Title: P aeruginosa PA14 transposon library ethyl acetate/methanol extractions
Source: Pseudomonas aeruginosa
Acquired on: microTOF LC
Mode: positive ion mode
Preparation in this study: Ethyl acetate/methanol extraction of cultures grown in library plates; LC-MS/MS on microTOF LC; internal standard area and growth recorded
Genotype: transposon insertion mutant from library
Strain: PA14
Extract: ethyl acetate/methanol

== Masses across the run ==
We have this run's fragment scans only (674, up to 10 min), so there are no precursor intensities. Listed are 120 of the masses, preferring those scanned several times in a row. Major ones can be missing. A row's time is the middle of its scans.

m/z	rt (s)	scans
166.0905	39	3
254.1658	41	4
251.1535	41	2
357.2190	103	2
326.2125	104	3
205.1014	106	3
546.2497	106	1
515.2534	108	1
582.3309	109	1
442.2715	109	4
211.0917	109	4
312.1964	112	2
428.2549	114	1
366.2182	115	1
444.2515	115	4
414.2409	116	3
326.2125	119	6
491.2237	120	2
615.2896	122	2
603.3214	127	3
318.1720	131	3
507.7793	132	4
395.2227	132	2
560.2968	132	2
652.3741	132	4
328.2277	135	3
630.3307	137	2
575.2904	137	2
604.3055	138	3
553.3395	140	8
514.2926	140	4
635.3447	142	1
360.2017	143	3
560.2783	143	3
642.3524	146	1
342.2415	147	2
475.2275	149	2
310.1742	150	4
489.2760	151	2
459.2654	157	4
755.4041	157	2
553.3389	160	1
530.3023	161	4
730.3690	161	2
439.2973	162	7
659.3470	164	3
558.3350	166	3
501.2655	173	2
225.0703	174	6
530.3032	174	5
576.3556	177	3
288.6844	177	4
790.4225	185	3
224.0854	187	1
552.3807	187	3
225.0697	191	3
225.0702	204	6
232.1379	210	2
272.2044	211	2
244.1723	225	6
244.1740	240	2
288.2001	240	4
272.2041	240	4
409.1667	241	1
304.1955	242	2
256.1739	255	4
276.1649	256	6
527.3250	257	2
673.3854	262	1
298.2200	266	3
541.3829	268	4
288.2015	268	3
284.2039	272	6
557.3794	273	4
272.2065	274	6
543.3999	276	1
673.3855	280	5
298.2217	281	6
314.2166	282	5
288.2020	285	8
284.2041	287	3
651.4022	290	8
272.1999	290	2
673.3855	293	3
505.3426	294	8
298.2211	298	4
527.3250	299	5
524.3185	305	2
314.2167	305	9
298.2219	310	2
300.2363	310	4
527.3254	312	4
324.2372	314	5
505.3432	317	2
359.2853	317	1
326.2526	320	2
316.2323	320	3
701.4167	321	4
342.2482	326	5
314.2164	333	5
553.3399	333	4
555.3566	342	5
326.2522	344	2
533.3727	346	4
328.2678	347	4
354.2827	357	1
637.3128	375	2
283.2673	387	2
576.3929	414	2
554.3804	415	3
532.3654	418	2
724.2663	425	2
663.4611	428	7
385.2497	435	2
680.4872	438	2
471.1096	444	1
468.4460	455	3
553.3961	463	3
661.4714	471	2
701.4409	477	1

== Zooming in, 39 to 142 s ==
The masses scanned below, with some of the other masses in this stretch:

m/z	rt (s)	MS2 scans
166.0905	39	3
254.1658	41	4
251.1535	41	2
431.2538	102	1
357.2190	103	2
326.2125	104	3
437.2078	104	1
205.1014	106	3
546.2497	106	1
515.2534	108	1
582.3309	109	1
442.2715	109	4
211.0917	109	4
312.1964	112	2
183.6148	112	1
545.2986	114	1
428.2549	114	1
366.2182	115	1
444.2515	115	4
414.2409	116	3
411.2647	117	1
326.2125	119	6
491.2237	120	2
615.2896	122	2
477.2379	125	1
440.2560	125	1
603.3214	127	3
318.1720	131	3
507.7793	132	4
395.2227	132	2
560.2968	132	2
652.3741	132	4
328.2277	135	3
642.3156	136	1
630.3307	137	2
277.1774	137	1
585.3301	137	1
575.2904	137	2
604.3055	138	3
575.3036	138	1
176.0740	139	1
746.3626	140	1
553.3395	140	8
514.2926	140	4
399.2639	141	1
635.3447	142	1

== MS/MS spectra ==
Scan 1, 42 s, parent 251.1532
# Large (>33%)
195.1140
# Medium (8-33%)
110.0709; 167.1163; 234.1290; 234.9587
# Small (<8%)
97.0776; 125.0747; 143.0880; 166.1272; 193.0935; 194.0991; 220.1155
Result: Ion C12H19N4O2+, likely [M+H]+ of C12H18N4O2; structure open. Class: Carboxylic acids and derivatives. A better scan would help confirm this.
Assigned peaks:
- 97.0776 C5H9N2+
- 110.0709 C5H8N3+
- 167.1163 C9H15N2O+
- 195.1140 C10H15N2O2+
Ranked candidates for C12H18N4O2 [M+H]+:
- 30% Cyclo(histidyl-leucyl), CC(C)CC1NC(=O)C(Cc2cnc[nH]2)NC1=O
- 70% not listed

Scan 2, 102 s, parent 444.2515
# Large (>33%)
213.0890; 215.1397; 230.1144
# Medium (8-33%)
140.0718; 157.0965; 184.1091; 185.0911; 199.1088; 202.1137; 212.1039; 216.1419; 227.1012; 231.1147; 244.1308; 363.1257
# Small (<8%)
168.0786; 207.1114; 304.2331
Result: Ion C19H34N5O7+, likely [M+H]+ of C19H33N5O7; structure open.
Assigned peaks:
- 140.0718 C7H10NO2+
- 157.0965 C7H13N2O2+
- 184.1091 C8H14N3O2+
- 185.0911 C8H13N2O3+
- 199.1088 C9H15N2O3+
- 212.1039 C9H14N3O3+
- 215.1397 C10H19N2O3+
- 230.1144 C9H16N3O4+
- 304.2331 C13H30N5O3+
Ranked candidates for C19H33N5O7 [M+H]+:
- 14% CC(C)C(NC(=O)C1CCCN1C(=O)C(NC(=O)C(N)CCC(N)=O)C(C)O)C(=O)O (in silico)
- 3% CC(C)C(NC(=O)C1CCCN1C(=O)C(CCC(N)=O)NC(=O)C(N)C(C)O)C(=O)O (in silico)
- 83% not listed

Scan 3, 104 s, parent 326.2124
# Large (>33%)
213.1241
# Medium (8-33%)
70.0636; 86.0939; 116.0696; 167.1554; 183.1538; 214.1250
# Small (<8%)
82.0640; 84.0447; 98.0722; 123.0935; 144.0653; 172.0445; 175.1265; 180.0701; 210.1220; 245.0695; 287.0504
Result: Ion formula probably C21H28NO2+. A better scan would help confirm this. Some main peaks are unassigned, so the spectrum may be mixed.

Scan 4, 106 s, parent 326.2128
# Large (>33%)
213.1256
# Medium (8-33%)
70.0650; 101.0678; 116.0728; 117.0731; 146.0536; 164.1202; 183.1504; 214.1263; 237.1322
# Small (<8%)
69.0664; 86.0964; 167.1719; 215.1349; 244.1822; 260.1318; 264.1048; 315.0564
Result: Ion formula probably C21H28NO2+. A better scan would help confirm this.
Assigned peaks:
- 70.0650 C4H8N+
- 86.0964 C5H12N+
- 213.1256 C15H17O+

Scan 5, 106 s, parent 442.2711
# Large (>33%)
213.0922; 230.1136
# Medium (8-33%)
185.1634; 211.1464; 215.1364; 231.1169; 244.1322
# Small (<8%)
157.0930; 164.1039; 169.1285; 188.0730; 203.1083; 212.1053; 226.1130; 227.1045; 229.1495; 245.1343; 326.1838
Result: Ion C20H36N5O6+, likely [M+H]+ of C20H35N5O6; structure open.
Assigned peaks:
- 164.1039 C5H14N3O3+
- 203.1083 C13H15O2+
- 213.0922 C14H13O2+
- 226.1130 C5H16N5O5+
- 230.1136 C9H16N3O4+
Ranked candidates for C20H35N5O6 [M+H]+:
- 6% CCC(C)C(N)C(=O)NC(C(=O)N1CCCC1C(=O)NC(CC(N)=O)C(=O)O)C(C)C (in silico)
- 4% CC(C)CC(N)C(=O)NC(C(=O)N1CCCC1C(=O)NC(CC(N)=O)C(=O)O)C(C)C (in silico)
- 90% not listed

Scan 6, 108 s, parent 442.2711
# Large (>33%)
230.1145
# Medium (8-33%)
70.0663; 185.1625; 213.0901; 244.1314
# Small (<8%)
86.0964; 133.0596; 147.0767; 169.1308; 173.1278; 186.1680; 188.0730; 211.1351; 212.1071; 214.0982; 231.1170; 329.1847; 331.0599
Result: Ion C20H36N5O6+, likely [M+H]+ of C20H35N5O6; structure open.
Assigned peaks:
- 70.0663 C4H8N+
- 86.0964 C5H12N+
- 133.0596 C4H9N2O3+
- 147.0767 C5H11N2O3+
- 213.0901 C14H13O2+
- 230.1145 C9H16N3O4+
- 244.1314 C10H18N3O4+
Ranked candidates for C20H35N5O6 [M+H]+:
- 6% CCC(C)C(N)C(=O)NC(C(=O)N1CCCC1C(=O)NC(CC(N)=O)C(=O)O)C(C)C (in silico)
- 4% CC(C)CC(N)C(=O)NC(C(=O)N1CCCC1C(=O)NC(CC(N)=O)C(=O)O)C(C)C (in silico)
- 90% not listed

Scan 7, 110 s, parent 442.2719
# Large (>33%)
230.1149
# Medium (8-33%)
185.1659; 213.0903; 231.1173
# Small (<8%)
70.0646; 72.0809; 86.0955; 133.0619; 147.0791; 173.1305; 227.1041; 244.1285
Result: Ion C20H36N5O6+, likely [M+H]+ of C20H35N5O6; structure open.
Assigned peaks:
- 70.0646 C4H8N+
- 86.0955 C5H12N+
- 133.0619 C4H9N2O3+
- 185.1659 C10H21N2O+
- 213.0903 C14H13O2+
- 244.1285 C10H18N3O4+
Ranked candidates for C20H35N5O6 [M+H]+:
- 6% CCC(C)C(N)C(=O)NC(C(=O)N1CCCC1C(=O)NC(CC(N)=O)C(=O)O)C(C)C (in silico)
- 4% CC(C)CC(N)C(=O)NC(C(=O)N1CCCC1C(=O)NC(CC(N)=O)C(=O)O)C(C)C (in silico)
- 90% not listed

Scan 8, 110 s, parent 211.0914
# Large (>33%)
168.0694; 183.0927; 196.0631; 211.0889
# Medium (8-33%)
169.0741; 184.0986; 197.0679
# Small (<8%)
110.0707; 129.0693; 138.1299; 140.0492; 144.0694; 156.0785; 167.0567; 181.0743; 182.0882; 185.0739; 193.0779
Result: Ion formula probably C10H15N2OS+. This ion alone may not settle the call. Some main peaks are unassigned, so the spectrum may be mixed.

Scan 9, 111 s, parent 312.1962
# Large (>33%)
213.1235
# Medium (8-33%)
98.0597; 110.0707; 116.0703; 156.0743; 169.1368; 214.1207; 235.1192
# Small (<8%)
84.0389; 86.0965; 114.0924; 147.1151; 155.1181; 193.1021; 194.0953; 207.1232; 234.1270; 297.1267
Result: [M+H]+ of C15H25N3O4; a weak lead is Val-pro-pro, CC(C)C(N)C(=O)N1CCCC1C(=O)N1CCCC1C(=O)O or something close to it. A better scan would help confirm this.
Assigned peaks:
- 86.0965 C5H12N+
- 98.0597 C5H8NO+
- 110.0707 C5H8N3+
- 114.0924 C6H12NO+
- 116.0703 C5H10NO2+
- 147.1151 C11H15+
- 155.1181 C8H15N2O+
- 194.0953 C14H12N+
- 213.1235 C10H17N2O3+
Ranked candidates for C15H25N3O4 [M+H]+:
- 33% Val-pro-pro, CC(C)C(N)C(=O)N1CCCC1C(=O)N1CCCC1C(=O)O
- 67% not listed

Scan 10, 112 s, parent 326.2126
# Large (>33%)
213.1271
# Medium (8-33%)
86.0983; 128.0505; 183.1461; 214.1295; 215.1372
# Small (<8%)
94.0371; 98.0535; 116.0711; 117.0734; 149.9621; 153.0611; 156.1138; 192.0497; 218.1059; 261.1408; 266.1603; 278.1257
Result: Ion formula probably C21H28NO2+. A better scan would help confirm this.
Assigned peaks:
- 116.0711 C5H10NO2+
- 128.0505 C9H6N+
- 213.1271 C15H17O+

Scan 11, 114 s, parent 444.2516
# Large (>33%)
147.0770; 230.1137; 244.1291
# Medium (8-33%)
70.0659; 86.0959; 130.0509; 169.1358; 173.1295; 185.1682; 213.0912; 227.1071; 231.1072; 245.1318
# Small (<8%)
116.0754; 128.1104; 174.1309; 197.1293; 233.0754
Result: Ion formula probably C19H34N5O7+. A better scan would help confirm this.
Assigned peaks:
- 70.0659 C4H8N+
- 86.0959 C5H12N+
- 130.0509 C5H8NO3+
- 147.0770 C5H11N2O3+
- 173.1295 C8H17N2O2+
- 197.1293 C10H17N2O2+
- 213.0912 C14H13O2+
- 227.1071 C15H15O2+
- 230.1137 C9H16N3O4+
- 231.1072 C8H15N4O4+
- 233.0754 C8H13N2O6+
- 244.1291 C10H18N3O4+

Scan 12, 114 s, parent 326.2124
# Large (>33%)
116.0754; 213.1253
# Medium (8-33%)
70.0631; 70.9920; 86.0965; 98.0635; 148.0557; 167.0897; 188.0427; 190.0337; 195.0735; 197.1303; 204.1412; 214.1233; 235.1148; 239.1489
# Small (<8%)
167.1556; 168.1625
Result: Ion formula probably C21H28NO2+.
Assigned peaks:
- 86.0965 C5H12N+
- 197.1303 C15H17+
- 213.1253 C15H17O+
- 214.1233 C14H16NO+

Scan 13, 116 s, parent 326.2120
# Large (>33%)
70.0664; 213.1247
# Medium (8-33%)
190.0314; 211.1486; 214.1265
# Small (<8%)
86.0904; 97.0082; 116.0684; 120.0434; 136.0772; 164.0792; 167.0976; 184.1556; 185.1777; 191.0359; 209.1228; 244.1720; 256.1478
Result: Ion C16H28N3O4+, likely [M+H]+ of C16H27N3O4; structure open. A better scan would help confirm this.
Assigned peaks:
- 70.0664 C4H8N+
- 120.0434 C7H6NO+
- 136.0772 C8H10NO+
- 213.1247 C10H17N2O3+
Ranked candidates for C16H27N3O4 [M+H]+:
- 24% Ile-Pro-Pro, CCC(C)C(N)C(=O)N1CCCC1C(=O)N1CCCC1C(=O)O
- 21% Leu-Pro-Pro, CC(C)CC(N)C(=O)N1CCCC1C(=O)N1CCCC1C(=O)O
- 55% not listed

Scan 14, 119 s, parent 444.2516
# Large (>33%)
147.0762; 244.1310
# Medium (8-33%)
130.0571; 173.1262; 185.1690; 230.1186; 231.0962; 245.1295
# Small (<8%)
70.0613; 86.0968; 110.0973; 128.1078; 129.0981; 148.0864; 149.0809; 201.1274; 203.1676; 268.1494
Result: Ion C19H34N5O7+, likely [M+H]+ of C19H33N5O7; structure open. A better scan would help confirm this.
Assigned peaks:
- 86.0968 C5H12N+
- 110.0973 C7H12N+
- 128.1078 C7H14NO+
- 147.0762 C5H11N2O3+
- 148.0864 C8H10N3+
- 201.1274 C14H17O+
- 230.1186 C14H16NO2+
- 268.1494 C9H22N3O6+
Ranked candidates for C19H33N5O7 [M+H]+:
- 6% CC(C)C(NC(=O)C(N)C(C)O)C(=O)N1CCCC1C(=O)NC(CCC(N)=O)C(=O)O (in silico)
- 4% CCC(C)C(NC(=O)C(N)CO)C(=O)N1CCCC1C(=O)NC(CCC(N)=O)C(=O)O (in silico)
- 90% not listed

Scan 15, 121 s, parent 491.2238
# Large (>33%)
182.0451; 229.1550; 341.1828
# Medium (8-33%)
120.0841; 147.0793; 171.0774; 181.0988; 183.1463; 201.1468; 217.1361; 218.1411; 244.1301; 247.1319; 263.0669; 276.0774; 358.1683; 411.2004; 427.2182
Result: Ion C20H35N4O8S+, likely [M+H]+ of C20H34N4O8S; structure open. A better scan would help confirm this.
Assigned peaks:
- 120.0841 C5H14NS+
- 147.0793 C10H11O+
- 171.0774 C7H11N2O3+
- 182.0451 C8H8NO4+
- 229.1550 C11H21N2O3+
- 244.1301 C10H18N3O4+
- 247.1319 C15H19O3+

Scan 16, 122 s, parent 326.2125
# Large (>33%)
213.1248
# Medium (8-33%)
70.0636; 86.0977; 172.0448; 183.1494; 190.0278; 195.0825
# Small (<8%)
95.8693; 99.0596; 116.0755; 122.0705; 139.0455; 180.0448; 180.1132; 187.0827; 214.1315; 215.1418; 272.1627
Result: Ion formula probably C21H28NO2+. A better scan would help confirm this.
Assigned peaks:
- 70.0636 C4H8N+
- 86.0977 C5H12N+
- 195.0825 C14H11O+
- 213.1248 C15H17O+
- 215.1418 C15H19O+
- 272.1627 C17H22NO2+

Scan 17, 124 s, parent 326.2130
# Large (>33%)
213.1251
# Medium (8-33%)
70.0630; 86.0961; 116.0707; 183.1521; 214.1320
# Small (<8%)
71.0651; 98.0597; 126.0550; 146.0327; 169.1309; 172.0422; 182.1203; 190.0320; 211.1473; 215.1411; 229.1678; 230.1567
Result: [M+H]+ of C16H27N3O4; a weak lead is Ile-Pro-Pro, CCC(C)C(N)C(=O)N1CCCC1C(=O)N1CCCC1C(=O)O or something close to it. Class: Polypeptides.
Assigned peaks:
- 86.0961 C5H12N+
- 98.0597 C5H8NO+
- 116.0707 C5H10NO2+
- 214.1320 C13H16N3+
Ranked candidates for C16H27N3O4 [M+H]+:
- 32% Ile-Pro-Pro, CCC(C)C(N)C(=O)N1CCCC1C(=O)N1CCCC1C(=O)O
- 26% Leu-Pro-Pro, CC(C)CC(N)C(=O)N1CCCC1C(=O)N1CCCC1C(=O)O
- 42% not listed

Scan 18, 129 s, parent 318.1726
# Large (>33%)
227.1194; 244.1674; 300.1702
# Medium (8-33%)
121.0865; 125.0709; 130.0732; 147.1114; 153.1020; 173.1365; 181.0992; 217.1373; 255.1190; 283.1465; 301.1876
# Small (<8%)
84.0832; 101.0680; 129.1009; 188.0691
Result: Ion formula probably C18H24NO4+. A better scan would help confirm this. Some main peaks are unassigned, so the spectrum may be mixed.

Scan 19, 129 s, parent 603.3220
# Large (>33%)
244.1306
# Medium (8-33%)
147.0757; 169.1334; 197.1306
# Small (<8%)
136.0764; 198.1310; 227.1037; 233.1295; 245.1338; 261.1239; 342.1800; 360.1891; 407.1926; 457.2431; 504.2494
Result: Likely CC(C)C(N)C(=O)N1CCCC1C(=O)NC(Cc1ccc(O)cc1)C(=O)N1CCCC1C(=O)NC(CCC(N)=O)C(=O)O or a close isomer (C29H42N6O8, [M+H]+). Class: Polypeptides.
Assigned peaks:
- 136.0764 C8H10NO+
- 147.0757 C5H11N2O3+
- 169.1334 C9H17N2O+
- 233.1295 C13H17N2O2+
- 261.1239 C14H17N2O3+

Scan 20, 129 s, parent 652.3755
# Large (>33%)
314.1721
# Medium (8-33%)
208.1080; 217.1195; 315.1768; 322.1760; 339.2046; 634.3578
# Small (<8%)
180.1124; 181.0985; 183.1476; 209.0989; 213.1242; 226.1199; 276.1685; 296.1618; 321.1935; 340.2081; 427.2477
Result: Ion C30H50N7O9+, likely [M+H]+ of C30H49N7O9; structure open. Class: Polypeptides.
Assigned peaks:
- 180.1124 C9H14N3O+
- 181.0985 C9H13N2O2+
- 208.1080 C10H14N3O2+
- 213.1242 C10H17N2O3+
- 634.3578 C30H48N7O8+
Ranked candidates for C30H49N7O9 [M+H]+:
- 13% CC(C)CC(NC(=O)C1CCCN1C(=O)C(N)CCC(N)=O)C(=O)N1CCCC1C(=O)N1CCCC1C(=O)NC(C(=O)O)C(C)O (in silico)
- 87% not listed

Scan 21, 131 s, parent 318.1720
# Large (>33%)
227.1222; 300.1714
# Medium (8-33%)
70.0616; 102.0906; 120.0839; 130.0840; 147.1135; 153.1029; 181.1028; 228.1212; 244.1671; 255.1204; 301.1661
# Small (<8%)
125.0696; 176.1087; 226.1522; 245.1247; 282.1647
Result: Ion formula probably C18H24NO4+. A better scan would help confirm this. Some main peaks are unassigned, so the spectrum may be mixed.

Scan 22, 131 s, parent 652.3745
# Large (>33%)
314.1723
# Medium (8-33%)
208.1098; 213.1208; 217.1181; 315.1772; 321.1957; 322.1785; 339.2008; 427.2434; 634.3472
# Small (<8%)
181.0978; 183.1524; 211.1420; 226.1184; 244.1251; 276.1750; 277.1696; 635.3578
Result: Ion C30H50N7O9+, likely [M+H]+ of C30H49N7O9; structure open. Class: Polypeptides.
Assigned peaks:
- 181.0978 C9H13N2O2+
- 226.1184 C10H16N3O3+
- 244.1251 C5H18N5O6+
- 277.1696 C19H21N2+
Ranked candidates for C30H49N7O9 [M+H]+:
- 8% CC(C)CC(NC(=O)C1CCCN1C(=O)C(N)CCC(N)=O)C(=O)N1CCCC1C(=O)N1CCCC1C(=O)NC(C(=O)O)C(C)O (in silico)
- 3% CCC(C)C(NC(=O)C1CCCN1C(=O)C(N)CCC(N)=O)C(=O)N1CCCC1C(=O)N1CCCC1C(=O)NC(C(=O)O)C(C)O (in silico)
- 89% not listed

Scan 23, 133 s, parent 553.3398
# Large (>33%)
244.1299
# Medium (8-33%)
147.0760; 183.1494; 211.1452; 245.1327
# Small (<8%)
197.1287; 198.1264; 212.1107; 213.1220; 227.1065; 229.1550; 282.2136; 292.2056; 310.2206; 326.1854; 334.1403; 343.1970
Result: [M+H]+ of C26H44N6O7; a weak lead is CC(C)CC(N)C(=O)N1CCCC1C(=O)NC(C(=O)N1CCCC1C(=O)NC(CCC(N)=O)C(=O)O)C(C)C or something close to it.
Assigned peaks:
- 147.0760 C5H11N2O3+
- 183.1494 C10H19N2O+
- 211.1452 C11H19N2O2+
- 244.1299 C10H18N3O4+

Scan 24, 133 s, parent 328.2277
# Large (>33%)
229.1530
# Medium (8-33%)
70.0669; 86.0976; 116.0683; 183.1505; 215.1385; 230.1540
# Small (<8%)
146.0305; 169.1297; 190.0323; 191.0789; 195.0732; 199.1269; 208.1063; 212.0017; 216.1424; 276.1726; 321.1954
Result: [M+H]+ of C16H29N3O4; a weak lead is Ile-Pro-Val, CCC(C)C(N)C(=O)N1CCCC1C(=O)NC(C(=O)O)C(C)C or something close to it. Class: Carboxylic acids and derivatives.
Assigned peaks:
- 70.0669 C4H8N+
- 86.0976 C5H12N+
- 183.1505 C10H19N2O+
- 215.1385 C10H19N2O3+
- 229.1530 C11H21N2O3+
- 276.1726 C15H22N3O2+

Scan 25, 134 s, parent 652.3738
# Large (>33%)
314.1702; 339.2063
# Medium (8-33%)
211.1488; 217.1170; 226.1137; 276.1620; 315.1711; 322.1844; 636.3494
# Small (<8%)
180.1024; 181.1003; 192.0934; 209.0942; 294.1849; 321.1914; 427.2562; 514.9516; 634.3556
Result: Ion C30H50N7O9+, likely [M+H]+ of C30H49N7O9; structure open. Class: Polypeptides.
Assigned peaks:
- 180.1024 C10H14NO2+
- 181.1003 C14H13+
- 226.1137 C5H16N5O5+
- 634.3556 C30H48N7O8+
Ranked candidates for C30H49N7O9 [M+H]+:
- 13% CC(C)CC(NC(=O)C1CCCN1C(=O)C(N)CCC(N)=O)C(=O)N1CCCC1C(=O)N1CCCC1C(=O)NC(C(=O)O)C(C)O (in silico)
- 87% not listed

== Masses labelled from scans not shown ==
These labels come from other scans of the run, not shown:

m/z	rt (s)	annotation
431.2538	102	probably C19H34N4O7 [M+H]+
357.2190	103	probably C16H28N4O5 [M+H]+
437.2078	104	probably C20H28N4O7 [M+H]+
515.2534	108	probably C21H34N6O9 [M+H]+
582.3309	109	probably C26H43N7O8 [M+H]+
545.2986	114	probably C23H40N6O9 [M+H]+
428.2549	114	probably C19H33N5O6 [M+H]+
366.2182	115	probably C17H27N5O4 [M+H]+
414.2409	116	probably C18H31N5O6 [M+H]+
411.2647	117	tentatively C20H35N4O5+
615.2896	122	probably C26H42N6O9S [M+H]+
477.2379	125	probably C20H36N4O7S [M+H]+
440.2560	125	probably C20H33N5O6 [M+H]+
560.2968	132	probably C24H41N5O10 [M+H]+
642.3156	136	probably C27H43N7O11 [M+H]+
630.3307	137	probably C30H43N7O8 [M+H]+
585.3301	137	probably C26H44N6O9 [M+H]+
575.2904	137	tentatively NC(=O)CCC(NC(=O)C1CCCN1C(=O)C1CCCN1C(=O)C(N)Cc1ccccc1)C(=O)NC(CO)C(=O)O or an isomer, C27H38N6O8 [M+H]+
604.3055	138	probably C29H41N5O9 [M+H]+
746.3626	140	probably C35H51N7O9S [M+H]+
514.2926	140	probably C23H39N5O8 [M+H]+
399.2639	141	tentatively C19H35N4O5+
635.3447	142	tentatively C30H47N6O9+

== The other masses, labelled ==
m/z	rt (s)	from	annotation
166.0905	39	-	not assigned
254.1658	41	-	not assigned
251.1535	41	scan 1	probably C12H18N4O2 [M+H]+
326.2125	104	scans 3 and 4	tentatively C21H28NO2+ (the spectrum may be mixed)
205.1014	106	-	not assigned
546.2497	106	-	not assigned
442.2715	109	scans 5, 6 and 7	probably C20H35N5O6 [M+H]+
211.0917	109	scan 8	tentatively C10H15N2OS+ (the spectrum may be mixed)
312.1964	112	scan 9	tentatively Val-pro-pro or an isomer, C15H25N3O4 [M+H]+
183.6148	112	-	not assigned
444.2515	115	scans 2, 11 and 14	probably C19H33N5O7 [M+H]+
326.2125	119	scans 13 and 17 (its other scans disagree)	tentatively Ile-Pro-Pro or an isomer, C16H27N3O4 [M+H]+
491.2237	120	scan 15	probably C20H34N4O8S [M+H]+
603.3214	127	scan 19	likely CC(C)C(N)C(=O)N1CCCC1C(=O)NC(Cc1ccc(O)cc1)C(=O)N1CCCC1C(=O)NC(CCC(N)=O)C(=O)O or an isomer, C29H42N6O8 [M+H]+
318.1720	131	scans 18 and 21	tentatively C18H24NO4+ (the spectrum may be mixed)
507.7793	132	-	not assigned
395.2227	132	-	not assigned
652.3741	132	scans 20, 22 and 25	probably C30H49N7O9 [M+H]+
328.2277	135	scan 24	tentatively Ile-Pro-Val or an isomer, C16H29N3O4 [M+H]+
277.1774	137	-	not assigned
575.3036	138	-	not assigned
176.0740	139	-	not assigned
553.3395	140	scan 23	tentatively CC(C)CC(N)C(=O)N1CCCC1C(=O)NC(C(=O)N1CCCC1C(=O)NC(CCC(N)=O)C(=O)O)C(C)C or an isomer, C26H44N6O7 [M+H]+